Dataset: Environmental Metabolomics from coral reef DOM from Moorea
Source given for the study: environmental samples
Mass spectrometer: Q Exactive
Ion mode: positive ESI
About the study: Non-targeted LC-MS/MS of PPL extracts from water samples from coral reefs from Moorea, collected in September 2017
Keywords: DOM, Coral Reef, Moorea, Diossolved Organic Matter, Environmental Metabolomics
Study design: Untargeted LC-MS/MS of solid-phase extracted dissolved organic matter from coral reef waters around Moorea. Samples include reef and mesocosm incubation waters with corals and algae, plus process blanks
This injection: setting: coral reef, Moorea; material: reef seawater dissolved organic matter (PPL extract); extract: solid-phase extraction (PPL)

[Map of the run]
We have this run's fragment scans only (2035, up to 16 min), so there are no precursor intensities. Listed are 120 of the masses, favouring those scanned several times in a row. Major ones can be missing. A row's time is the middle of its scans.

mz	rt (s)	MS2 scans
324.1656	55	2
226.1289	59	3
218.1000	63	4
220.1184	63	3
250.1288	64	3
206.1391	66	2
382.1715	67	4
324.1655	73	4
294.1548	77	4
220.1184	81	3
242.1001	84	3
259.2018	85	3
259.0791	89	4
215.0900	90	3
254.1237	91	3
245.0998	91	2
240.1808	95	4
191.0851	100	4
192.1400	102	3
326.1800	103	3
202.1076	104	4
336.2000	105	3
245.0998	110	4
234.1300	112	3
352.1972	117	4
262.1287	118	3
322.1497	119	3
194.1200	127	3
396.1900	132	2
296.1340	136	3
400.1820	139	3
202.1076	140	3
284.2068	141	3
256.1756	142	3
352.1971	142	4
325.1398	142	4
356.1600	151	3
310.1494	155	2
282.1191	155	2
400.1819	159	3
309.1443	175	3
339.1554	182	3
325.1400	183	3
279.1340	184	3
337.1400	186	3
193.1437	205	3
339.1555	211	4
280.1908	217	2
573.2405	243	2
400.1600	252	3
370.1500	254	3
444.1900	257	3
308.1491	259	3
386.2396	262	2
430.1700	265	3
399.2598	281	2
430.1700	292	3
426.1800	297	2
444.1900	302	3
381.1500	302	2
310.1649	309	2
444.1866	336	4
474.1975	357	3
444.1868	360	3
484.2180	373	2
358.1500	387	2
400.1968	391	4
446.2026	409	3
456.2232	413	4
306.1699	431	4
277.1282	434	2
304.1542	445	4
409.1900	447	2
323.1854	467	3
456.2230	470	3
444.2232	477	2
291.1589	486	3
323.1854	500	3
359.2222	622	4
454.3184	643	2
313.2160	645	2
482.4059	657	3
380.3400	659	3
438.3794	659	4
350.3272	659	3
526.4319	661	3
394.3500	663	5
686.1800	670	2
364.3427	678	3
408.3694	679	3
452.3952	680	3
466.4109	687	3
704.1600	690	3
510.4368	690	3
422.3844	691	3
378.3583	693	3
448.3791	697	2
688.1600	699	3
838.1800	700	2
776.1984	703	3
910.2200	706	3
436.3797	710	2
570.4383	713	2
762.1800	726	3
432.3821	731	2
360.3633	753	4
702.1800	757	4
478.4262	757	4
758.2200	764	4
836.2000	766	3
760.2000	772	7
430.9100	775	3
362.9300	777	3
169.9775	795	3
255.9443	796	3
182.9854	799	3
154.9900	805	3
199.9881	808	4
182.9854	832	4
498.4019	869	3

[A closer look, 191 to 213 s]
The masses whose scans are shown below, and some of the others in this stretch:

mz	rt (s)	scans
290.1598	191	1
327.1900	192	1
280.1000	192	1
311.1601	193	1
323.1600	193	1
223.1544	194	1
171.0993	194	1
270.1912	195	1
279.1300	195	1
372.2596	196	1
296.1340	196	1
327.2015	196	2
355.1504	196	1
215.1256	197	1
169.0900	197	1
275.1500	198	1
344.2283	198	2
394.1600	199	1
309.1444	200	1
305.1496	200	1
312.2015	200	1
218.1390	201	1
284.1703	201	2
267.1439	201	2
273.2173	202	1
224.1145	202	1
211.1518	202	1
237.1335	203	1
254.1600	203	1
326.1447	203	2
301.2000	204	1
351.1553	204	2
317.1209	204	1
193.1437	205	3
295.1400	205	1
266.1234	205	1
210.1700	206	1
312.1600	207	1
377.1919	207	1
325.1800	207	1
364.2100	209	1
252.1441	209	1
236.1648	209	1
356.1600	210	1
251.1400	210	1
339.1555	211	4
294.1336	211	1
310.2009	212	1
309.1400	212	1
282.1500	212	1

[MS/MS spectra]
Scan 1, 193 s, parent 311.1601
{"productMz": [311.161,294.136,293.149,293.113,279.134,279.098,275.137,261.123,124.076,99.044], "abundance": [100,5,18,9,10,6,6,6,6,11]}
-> Ion formula probably C15H23N2O5+.
Peak assignments:
311.161 C15H23N2O5+ (precursor)
293.149 C15H21N2O4+ (loss of H2O)
279.134 C14H19N2O4+ (loss of CH4O)
261.123 C14H17N2O3+
124.076 C7H10NO+
99.044 C5H7O2+

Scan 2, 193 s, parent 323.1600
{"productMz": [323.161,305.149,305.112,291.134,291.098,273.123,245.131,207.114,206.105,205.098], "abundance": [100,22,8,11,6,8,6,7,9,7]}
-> Ion formula probably C16H23N2O5+.
Peak assignments:
323.161 C16H23N2O5+ (precursor)
305.149 C16H21N2O4+ (loss of H2O)
291.134 C15H19N2O4+ (loss of CH4O)
273.123 C15H17N2O3+
207.114 C11H15N2O2+
206.105 C11H14N2O2+•
205.098 C11H13N2O2+

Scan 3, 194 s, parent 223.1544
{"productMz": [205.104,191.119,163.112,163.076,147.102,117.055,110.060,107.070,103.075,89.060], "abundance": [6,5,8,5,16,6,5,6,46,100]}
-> C10H23O5+; most likely C10H22O5 as [M+H]+. No structure assigned.
Peak assignments:
147.102 C7H15O3+ (loss of C3H8O2)
117.055 C5H9O3+
107.070 C4H11O3+
103.075 C5H11O2+
89.060 C4H9O2+
Possible structures for C10H22O5 [M+H]+ (probability):
0.08 CC(O)COC(C)COCCOCCO (in silico)
0.05 2-[2-[2-(2-hydroxyethoxy)ethoxy]propoxy]propan-1-ol, CC(CO)OCC(C)OCCOCCO
0.04 CC(O)COCC(C)OCCOCCO (in silico)
0.83 not listed

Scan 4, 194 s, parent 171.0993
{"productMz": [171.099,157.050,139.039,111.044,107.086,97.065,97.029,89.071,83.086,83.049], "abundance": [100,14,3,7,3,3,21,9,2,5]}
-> Ion formula C7H16NaO3+; adduct and structure open. Another ion of the same compound would help confirm this.

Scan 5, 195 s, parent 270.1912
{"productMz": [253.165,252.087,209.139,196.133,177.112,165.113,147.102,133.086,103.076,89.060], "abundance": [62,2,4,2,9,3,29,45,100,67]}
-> [M+NH4]+ of C11H24O6: 2,5,8,11,14-Pentaoxahexadecan-16-ol, COCCOCCOCCOCCOCCO.
Peak assignments:
253.165 C11H25O6+ (loss of NH3)
177.112 C8H17O4+
147.102 C7H15O3+ (piece *CCOCCOCCOC)
133.086 C6H13O3+
103.076 C5H11O2+ (piece *CCOCCOC)
89.060 C4H9O2+
Possible structures for C11H24O6 [M+NH4]+ (probability):
0.95 2,5,8,11,14-Pentaoxahexadecan-16-ol, COCCOCCOCCOCCOCCO
0.05 not listed

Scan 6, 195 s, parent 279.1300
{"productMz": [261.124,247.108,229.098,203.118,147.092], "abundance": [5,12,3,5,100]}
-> Tentative formulas, best first: C9H19N4O6+ 0.37.

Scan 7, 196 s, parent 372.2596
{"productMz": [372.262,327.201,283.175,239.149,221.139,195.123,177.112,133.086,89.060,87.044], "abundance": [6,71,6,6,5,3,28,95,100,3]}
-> C16H38NO8+; most likely C16H34O8 as [M+NH4]+. No structure assigned. Class: Organooxygen compounds.
Peak assignments:
372.262 C16H38NO8+ (precursor)
327.201 C14H31O8+ (loss of C2H7N)
283.175 C12H27O7+ (loss of C4H11NO)
239.149 C10H23O6+
177.112 C8H17O4+
133.086 C6H13O3+
89.060 C4H9O2+
Possible structures for C16H34O8 [M+NH4]+ (probability):
0.20 CCOCCOCCOCCOCCOCCOCCOCCO
0.80 not listed

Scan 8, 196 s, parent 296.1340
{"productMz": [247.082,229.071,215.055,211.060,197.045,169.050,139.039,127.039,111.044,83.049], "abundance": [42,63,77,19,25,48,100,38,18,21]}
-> C11H22NO8+; most likely C11H18O8 as [M+NH4]+. No structure assigned.
Peak assignments:
247.082 C10H15O7+
229.071 C10H13O6+
215.055 C9H11O6+
211.060 C10H11O5+
197.045 C9H9O5+
169.050 C8H9O4+
139.039 C7H7O3+
127.039 C6H7O3+
111.044 C6H7O2+
83.049 C5H7O+

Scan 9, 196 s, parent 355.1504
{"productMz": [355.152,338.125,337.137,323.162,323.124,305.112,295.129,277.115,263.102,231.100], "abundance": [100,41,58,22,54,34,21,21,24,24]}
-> Ion formula C16H23N2O7+; adduct and structure open. Another ion of the same compound would help confirm this.
Peak assignments:
355.152 C16H23N2O7+ (precursor)
338.125 C16H20NO7+ (loss of NH3)
323.124 C15H19N2O6+ (loss of CH4O)
295.129 C14H19N2O5+ (loss of C2H4O2)

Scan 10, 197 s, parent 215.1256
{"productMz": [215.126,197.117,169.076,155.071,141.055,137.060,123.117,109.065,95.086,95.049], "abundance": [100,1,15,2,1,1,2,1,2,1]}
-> Ion formula C9H20NaO4+; adduct and structure open. Another ion of the same compound would help confirm this.

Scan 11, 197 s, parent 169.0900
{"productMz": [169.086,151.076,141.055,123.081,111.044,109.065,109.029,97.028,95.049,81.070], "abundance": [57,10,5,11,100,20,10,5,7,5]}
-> No annotation.

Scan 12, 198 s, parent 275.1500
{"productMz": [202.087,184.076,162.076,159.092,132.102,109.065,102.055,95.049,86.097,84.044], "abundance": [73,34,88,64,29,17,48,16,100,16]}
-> Fragments with one fitting formula: 159.092 C10H11N2+, 109.065 C7H9O+, 102.055 C4H8NO2+, 95.049 C6H7O+, 86.097 C5H12N+, 84.044 C4H6NO+.

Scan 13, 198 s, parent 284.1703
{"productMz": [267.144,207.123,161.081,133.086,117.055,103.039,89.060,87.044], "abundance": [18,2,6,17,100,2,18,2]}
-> Tentatively COC(=O)COCCOCCOCCOCCO (C11H22O7, [M+NH4]+). Class: Carboxylic acids and derivatives.
Peak assignments:
267.144 C11H23O7+ (loss of NH3)
133.086 C6H13O3+
117.055 C5H9O3+
89.060 C4H9O2+
Possible structures for C11H22O7 [M+NH4]+ (probability):
0.69 COC(=O)COCCOCCOCCOCCO
0.31 not listed

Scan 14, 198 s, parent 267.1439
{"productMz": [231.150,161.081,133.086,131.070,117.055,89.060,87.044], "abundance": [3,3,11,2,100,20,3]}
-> Elutes with scan 13, and the two masses fit one molecule, C11H22O7, as [M+NH4]+ there and [M+H]+ here. So this ion is probably C11H23O7+.
Peak assignments:
133.086 C6H13O3+
117.055 C5H9O3+
89.060 C4H9O2+
Possible structures for C11H22O7 [M+H]+ (probability):
0.37 COC(=O)COCCOCCOCCOCCO
0.63 not listed

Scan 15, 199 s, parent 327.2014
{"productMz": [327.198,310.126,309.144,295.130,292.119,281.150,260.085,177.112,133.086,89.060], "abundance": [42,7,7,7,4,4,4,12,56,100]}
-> Tentatively heptaethylene glycol, OCCOCCOCCOCCOCCOCCOCCO or a related isomer (C14H30O8, [M+H]+).
Peak assignments:
327.198 C14H31O8+ (precursor)
177.112 C8H17O4+
133.086 C6H13O3+
89.060 C4H9O2+
Possible structures for C14H30O8 [M+H]+ (probability):
0.13 heptaethylene glycol, OCCOCCOCCOCCOCCOCCOCCO
0.87 not listed

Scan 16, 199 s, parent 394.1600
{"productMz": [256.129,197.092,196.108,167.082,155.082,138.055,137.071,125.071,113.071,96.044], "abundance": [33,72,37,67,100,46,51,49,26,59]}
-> Ion formula probably C18H24N3O7+.
Peak assignments:
256.129 C11H18N3O4+
197.092 C9H13N2O3+
196.108 C9H14N3O2+
167.082 C8H11N2O2+
155.082 C7H11N2O2+
138.055 C7H8NO2+
137.071 C7H9N2O+
125.071 C6H9N2O+
113.071 C5H9N2O+
96.044 C5H6NO+

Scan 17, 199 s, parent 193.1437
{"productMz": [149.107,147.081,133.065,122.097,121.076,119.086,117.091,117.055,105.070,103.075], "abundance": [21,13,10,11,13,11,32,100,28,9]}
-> Fragments with one fitting formula: 149.107 C9H13N2+, 122.097 C8H12N+, 121.076 C7H9N2+, 117.091 C6H13O2+, 103.075 C5H11O2+.

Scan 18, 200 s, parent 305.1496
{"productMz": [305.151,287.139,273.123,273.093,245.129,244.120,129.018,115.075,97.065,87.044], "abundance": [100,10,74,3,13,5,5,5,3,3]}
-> C16H21N2O4+; most likely C16H20N2O4 as [M+H]+. No structure assigned.
Peak assignments:
305.151 C16H21N2O4+ (precursor)
287.139 C16H19N2O3+ (loss of H2O)
273.123 C15H17N2O3+ (loss of CH4O)
245.129 C14H17N2O2+ (loss of C2H4O2)
129.018 C5H5O4+
115.075 C6H11O2+
Possible structures for C16H20N2O4 [M+H]+ (probability):
0.11 Tomaymycin, CC=C1CC2C(OC)Nc3cc(O)c(OC)cc3C(=O)N2C1
0.89 not listed

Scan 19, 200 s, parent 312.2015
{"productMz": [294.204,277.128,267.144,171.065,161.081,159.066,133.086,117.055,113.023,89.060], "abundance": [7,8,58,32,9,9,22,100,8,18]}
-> C13H30NO7+; most likely C13H26O7 as [M+NH4]+. No structure assigned.
Peak assignments:
267.144 C11H23O7+ (loss of C2H7N)
171.065 C8H11O4+
161.081 C7H13O4+
159.066 C7H11O4+
133.086 C6H13O3+
117.055 C5H9O3+
113.023 C5H5O3+
89.060 C4H9O2+

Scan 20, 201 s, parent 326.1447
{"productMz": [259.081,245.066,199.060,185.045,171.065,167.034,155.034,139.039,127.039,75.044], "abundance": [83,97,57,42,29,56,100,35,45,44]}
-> C12H24NO9+; most likely C12H20O9 as [M+NH4]+. No structure assigned.
Peak assignments:
259.081 C11H15O7+
245.066 C10H13O7+
199.060 C9H11O5+
171.065 C8H11O4+
167.034 C8H7O4+
155.034 C7H7O4+
139.039 C7H7O3+
127.039 C6H7O3+
75.044 C3H7O2+

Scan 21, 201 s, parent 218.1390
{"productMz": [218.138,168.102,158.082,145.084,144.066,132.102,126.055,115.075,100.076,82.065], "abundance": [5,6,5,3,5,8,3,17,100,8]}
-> Ion formula C10H20NO4+; adduct and structure open.
Peak assignments:
218.138 C10H20NO4+ (precursor)
168.102 C9H14NO2+
158.082 C7H12NO3+ (loss of C3H8O)
144.066 C6H10NO3+ (loss of C4H10O)
132.102 C6H14NO2+ (loss of C4H6O2)
115.075 C6H11O2+
100.076 C5H10NO+
82.065 C5H8N+

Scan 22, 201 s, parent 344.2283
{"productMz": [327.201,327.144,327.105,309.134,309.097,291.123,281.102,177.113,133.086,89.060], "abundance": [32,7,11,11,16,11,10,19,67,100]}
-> Appears at about the same time as scan 15, and the two masses fit one molecule, C14H30O8, as [M+H]+ there and [M+NH4]+ here. [M+NH4]+ of C14H30O8; probably heptaethylene glycol, OCCOCCOCCOCCOCCOCCOCCO or a near isomer.
Peak assignments:
327.201 C14H31O8+ (loss of NH3)
177.113 C8H17O4+
133.086 C6H13O3+
89.060 C4H9O2+
Possible structures for C14H30O8 [M+NH4]+ (probability):
0.14 heptaethylene glycol, OCCOCCOCCOCCOCCOCCOCCO
0.86 not listed

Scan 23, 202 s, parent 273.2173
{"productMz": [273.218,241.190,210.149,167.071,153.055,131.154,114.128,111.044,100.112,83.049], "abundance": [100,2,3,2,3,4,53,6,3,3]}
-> C14H29N2O3+; most likely C14H28N2O3 as [M+H]+. No structure assigned. Class: Fatty Acyls.
Peak assignments:
273.218 C14H29N2O3+ (precursor)
210.149 C12H20NO2+
131.154 C7H19N2+
114.128 C7H16N+
111.044 C6H7O2+
100.112 C6H14N+
83.049 C5H7O+
Possible structures for C14H28N2O3 [M+H]+ (probability):
0.14 CNCCCCCCNC(=O)CCCCCC(=O)O (in silico)
0.86 not listed

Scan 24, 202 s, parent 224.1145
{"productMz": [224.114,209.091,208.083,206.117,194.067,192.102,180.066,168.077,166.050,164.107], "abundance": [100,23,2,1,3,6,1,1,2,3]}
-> C9H14N5O2+; most likely C9H13N5O2 as [M+H]+. No structure assigned.
Peak assignments:
224.114 C9H14N5O2+ (precursor)
209.091 C8H11N5O2+•
208.083 C8H10N5O2+ (loss of CH4)
194.067 C7H8N5O2+ (loss of C2H6)
168.077 C7H10N3O2+ (loss of C2H4N2)

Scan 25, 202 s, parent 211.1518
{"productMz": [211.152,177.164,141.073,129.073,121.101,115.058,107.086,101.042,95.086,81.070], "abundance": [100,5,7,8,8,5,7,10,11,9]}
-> Ion formula C13H23S+; adduct and structure open.
Peak assignments:
211.152 C13H23S+ (precursor)
177.164 C13H21+ (loss of H2S)
141.073 C8H13S+ (loss of C5H10)
129.073 C7H13S+ (loss of C6H10)
121.101 C9H13+ (loss of C4H10S)
115.058 C6H11S+ (loss of C7H12)
107.086 C8H11+
101.042 C5H9S+
95.086 C7H11+
81.070 C6H9+

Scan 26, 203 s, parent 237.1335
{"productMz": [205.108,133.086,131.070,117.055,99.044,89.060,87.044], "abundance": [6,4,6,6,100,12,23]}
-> Ion formula C10H21O6+; adduct and structure open. Class: Carboxylic acids and derivatives.
Peak assignments:
205.108 C9H17O5+ (loss of CH4O)
133.086 C6H13O3+
131.070 C6H11O3+
117.055 C5H9O3+
99.044 C5H7O2+
89.060 C4H9O2+
87.044 C4H7O2+

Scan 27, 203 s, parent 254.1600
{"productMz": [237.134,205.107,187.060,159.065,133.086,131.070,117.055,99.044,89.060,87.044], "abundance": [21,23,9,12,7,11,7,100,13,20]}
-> C10H24NO6+; most likely C10H20O6 as [M+NH4]+. No structure assigned.
Peak assignments:
237.134 C10H21O6+ (loss of NH3)
205.107 C9H17O5+
159.065 C7H11O4+
133.086 C6H13O3+
131.070 C6H11O3+
117.055 C5H9O3+
99.044 C5H7O2+
89.060 C4H9O2+
87.044 C4H7O2+
Possible structures for C10H20O6 [M+NH4]+ (probability):
0.21 methyl 3-[2-[2-(2-hydroxyethoxy)ethoxy]ethoxy]propanoate, COC(=O)CCOCCOCCOCCO
0.03 COCCOC(=O)CCOCCOCCO (in silico)
0.76 not listed

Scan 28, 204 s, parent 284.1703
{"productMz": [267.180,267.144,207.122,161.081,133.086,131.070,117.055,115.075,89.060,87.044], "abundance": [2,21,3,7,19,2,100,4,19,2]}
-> Tentatively COC(=O)COCCOCCOCCOCCO (C11H22O7, [M+NH4]+).
Peak assignments:
267.144 C11H23O7+ (loss of NH3)
133.086 C6H13O3+
117.055 C5H9O3+
89.060 C4H9O2+
Possible structures for C11H22O7 [M+NH4]+ (probability):
0.69 COC(=O)COCCOCCOCCOCCO
0.31 not listed

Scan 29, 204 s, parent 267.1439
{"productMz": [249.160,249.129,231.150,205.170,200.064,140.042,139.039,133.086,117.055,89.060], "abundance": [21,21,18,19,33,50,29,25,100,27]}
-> Elutes with scan 13, and the two masses fit one molecule, C11H22O7, as [M+NH4]+ there and [M+H]+ here. So this ion is probably C11H23O7+.
Peak assignments:
139.039 C7H7O3+
133.086 C6H13O3+
117.055 C5H9O3+
89.060 C4H9O2+

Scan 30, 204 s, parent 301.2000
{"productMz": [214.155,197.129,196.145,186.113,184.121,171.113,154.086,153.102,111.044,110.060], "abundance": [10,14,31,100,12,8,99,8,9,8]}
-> Fragments with one fitting formula: 153.102 C8H13N2O+, 111.044 C6H7O2+, 110.060 C6H8NO+.

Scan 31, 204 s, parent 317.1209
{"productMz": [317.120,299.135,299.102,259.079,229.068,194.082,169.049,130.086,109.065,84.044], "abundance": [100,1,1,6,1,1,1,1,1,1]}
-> Fragments with one fitting formula: 130.086 C6H12NO2+, 109.065 C7H9O+, 84.044 C4H6NO+.

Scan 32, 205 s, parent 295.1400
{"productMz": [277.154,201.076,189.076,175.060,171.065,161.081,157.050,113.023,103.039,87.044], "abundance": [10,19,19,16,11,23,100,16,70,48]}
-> C12H23O8+; most likely C12H22O8 as [M+H]+. No structure assigned.
Peak assignments:
201.076 C9H13O5+
189.076 C8H13O5+
175.060 C7H11O5+
161.081 C7H13O4+
157.050 C7H9O4+
113.023 C5H5O3+
103.039 C4H7O3+
87.044 C4H7O2+

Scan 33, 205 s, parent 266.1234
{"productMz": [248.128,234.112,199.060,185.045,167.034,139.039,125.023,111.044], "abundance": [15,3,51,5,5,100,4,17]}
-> C10H20NO7+; most likely C10H16O7 as [M+NH4]+. No structure assigned.
Peak assignments:
199.060 C9H11O5+
185.045 C8H9O5+
167.034 C8H7O4+
139.039 C7H7O3+
111.044 C6H7O2+

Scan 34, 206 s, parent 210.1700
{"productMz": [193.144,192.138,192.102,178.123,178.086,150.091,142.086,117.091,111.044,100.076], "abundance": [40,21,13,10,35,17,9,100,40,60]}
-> Ion formula C9H24NO4+; adduct and structure open. Class: Organooxygen compounds.
Peak assignments:
193.144 C9H21O4+ (loss of NH3)
117.091 C6H13O2+

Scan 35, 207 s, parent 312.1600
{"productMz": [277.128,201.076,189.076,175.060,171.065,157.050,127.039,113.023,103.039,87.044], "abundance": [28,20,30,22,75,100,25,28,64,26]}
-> Tentative formulas, best first: C11H26N3O5S+ 0.22. Fragments with one fitting formula: 127.039 C6H7O3+, 113.023 C5H5O3+, 103.039 C4H7O3+, 87.044 C4H7O2+.

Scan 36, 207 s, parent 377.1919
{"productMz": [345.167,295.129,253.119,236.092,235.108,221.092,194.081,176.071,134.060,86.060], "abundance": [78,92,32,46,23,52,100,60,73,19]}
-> C16H29N2O8+; most likely C16H28N2O8 as [M+H]+. No structure assigned.
Peak assignments:
295.129 C14H19N2O5+
194.081 C10H12NO3+
176.071 C10H10NO2+
134.060 C8H8NO+
86.060 C4H8NO+

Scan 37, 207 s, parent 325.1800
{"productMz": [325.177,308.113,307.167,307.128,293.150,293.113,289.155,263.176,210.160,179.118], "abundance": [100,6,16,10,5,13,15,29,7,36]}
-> Probably not a sample metabolite as such: calcium adduct ion, CaC15H29N2O3+.

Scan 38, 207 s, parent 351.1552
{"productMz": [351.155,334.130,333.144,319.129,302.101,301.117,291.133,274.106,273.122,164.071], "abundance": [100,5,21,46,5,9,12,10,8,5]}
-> Ion formula C17H23N2O6+; adduct and structure open. A better scan would help confirm this.
Peak assignments:
351.155 C17H23N2O6+ (precursor)
334.130 C17H20NO6+ (loss of NH3)
333.144 C17H21N2O5+ (loss of H2O)
319.129 C16H19N2O5+ (loss of CH4O)
291.133 C15H19N2O4+ (loss of C2H4O2)
164.071 C9H10NO2+

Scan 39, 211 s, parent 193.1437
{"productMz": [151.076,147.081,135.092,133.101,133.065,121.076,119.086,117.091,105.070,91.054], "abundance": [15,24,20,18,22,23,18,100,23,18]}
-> C9H21O4+; most likely C9H20O4 as [M+H]+. No structure assigned.

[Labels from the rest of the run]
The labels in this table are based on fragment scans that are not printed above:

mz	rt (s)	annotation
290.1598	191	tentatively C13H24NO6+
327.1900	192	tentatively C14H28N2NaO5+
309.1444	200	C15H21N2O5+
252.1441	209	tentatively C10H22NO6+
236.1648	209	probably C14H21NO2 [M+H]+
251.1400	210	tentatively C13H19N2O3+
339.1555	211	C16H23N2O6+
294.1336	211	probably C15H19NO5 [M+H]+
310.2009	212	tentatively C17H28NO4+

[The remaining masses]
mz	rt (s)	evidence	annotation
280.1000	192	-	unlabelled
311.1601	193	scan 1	tentatively C15H23N2O5+
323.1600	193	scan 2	tentatively C16H23N2O5+
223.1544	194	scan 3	probably C10H22O5 [M+H]+
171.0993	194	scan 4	probably C7H16NaO3+
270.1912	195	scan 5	2,5,8,11,14-Pentaoxahexadecan-16-ol, C11H24O6 [M+NH4]+, usually a lab contaminant
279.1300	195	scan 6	unlabelled
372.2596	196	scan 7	probably C16H34O8 [M+NH4]+, in a PEG-type series, so probably a contaminant
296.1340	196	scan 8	probably C11H18O8 [M+NH4]+
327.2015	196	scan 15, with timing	probably [M+H]+ of the molecule that gives 344.2283 (likely heptaethylene glycol or an isomer), usually a lab contaminant
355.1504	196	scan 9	probably C16H23N2O7+
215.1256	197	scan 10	probably C9H20NaO4+
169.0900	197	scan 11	unlabelled
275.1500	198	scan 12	unlabelled
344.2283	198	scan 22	likely heptaethylene glycol or an isomer, C14H30O8 [M+NH4]+, usually a lab contaminant
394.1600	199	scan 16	tentatively C18H24N3O7+
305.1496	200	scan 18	probably C16H20N2O4 [M+H]+
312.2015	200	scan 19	probably C13H26O7 [M+NH4]+
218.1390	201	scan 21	C10H20NO4+
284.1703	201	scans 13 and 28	tentatively COC(=O)COCCOCCOCCOCCO, C11H22O7 [M+NH4]+, usually a lab contaminant
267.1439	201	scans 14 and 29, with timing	probably [M+H]+ of the molecule that gives 284.1703 (tentatively COC(=O)COCCOCCOCCOCCO), usually a lab contaminant
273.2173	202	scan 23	probably C14H28N2O3 [M+H]+
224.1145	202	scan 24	probably C9H13N5O2 [M+H]+
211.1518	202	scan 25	C13H23S+
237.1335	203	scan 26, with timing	probably [M+H]+ of the molecule that gives 254.1600 (C10H20O6), in a PEG-type series, so probably a contaminant
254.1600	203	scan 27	probably C10H20O6 [M+NH4]+, in a PEG-type series, so probably a contaminant
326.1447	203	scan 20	probably C12H20O9 [M+NH4]+
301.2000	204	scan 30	unlabelled
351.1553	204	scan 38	probably C17H23N2O6+
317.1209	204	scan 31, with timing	probably [M+Na]+ of the molecule that gives 295.1400 (C12H22O8)
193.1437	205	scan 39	probably C9H20O4 [M+H]+
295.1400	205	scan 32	probably C12H22O8 [M+H]+
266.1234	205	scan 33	probably C10H16O7 [M+NH4]+
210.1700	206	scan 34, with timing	probably [M+NH4]+ of the molecule that gives 193.1437 (C9H20O4)
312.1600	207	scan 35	unlabelled
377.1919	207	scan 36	probably C16H28N2O8 [M+H]+
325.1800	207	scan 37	probably a calcium adduct ion
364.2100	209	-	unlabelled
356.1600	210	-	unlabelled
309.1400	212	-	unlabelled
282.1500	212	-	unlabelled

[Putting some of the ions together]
- At 198 s, 2 masses probably come from one molecule, likely heptaethylene glycol or an isomer (C14H30O8), usually a lab contaminant: 344.2283 [M+NH4]+ and 327.2015 [M+H]+.
- At 201 s, 2 masses probably come from one molecule, tentatively COC(=O)COCCOCCOCCOCCO (C11H22O7), usually a lab contaminant: 284.1703 [M+NH4]+ and 267.1439 [M+H]+.
- At 203 s, 2 masses probably come from one molecule, C10H20O6, in a PEG-type series, so probably a contaminant: 254.1600 [M+NH4]+ and 237.1335 [M+H]+.
- At 205 s, 2 masses probably come from one molecule, C9H20O4: 193.1437 [M+H]+ and 210.1700 [M+NH4]+.
- At 205 s, 2 masses probably come from one molecule, C12H22O8: 295.1400 [M+H]+ and 317.1209 [M+Na]+.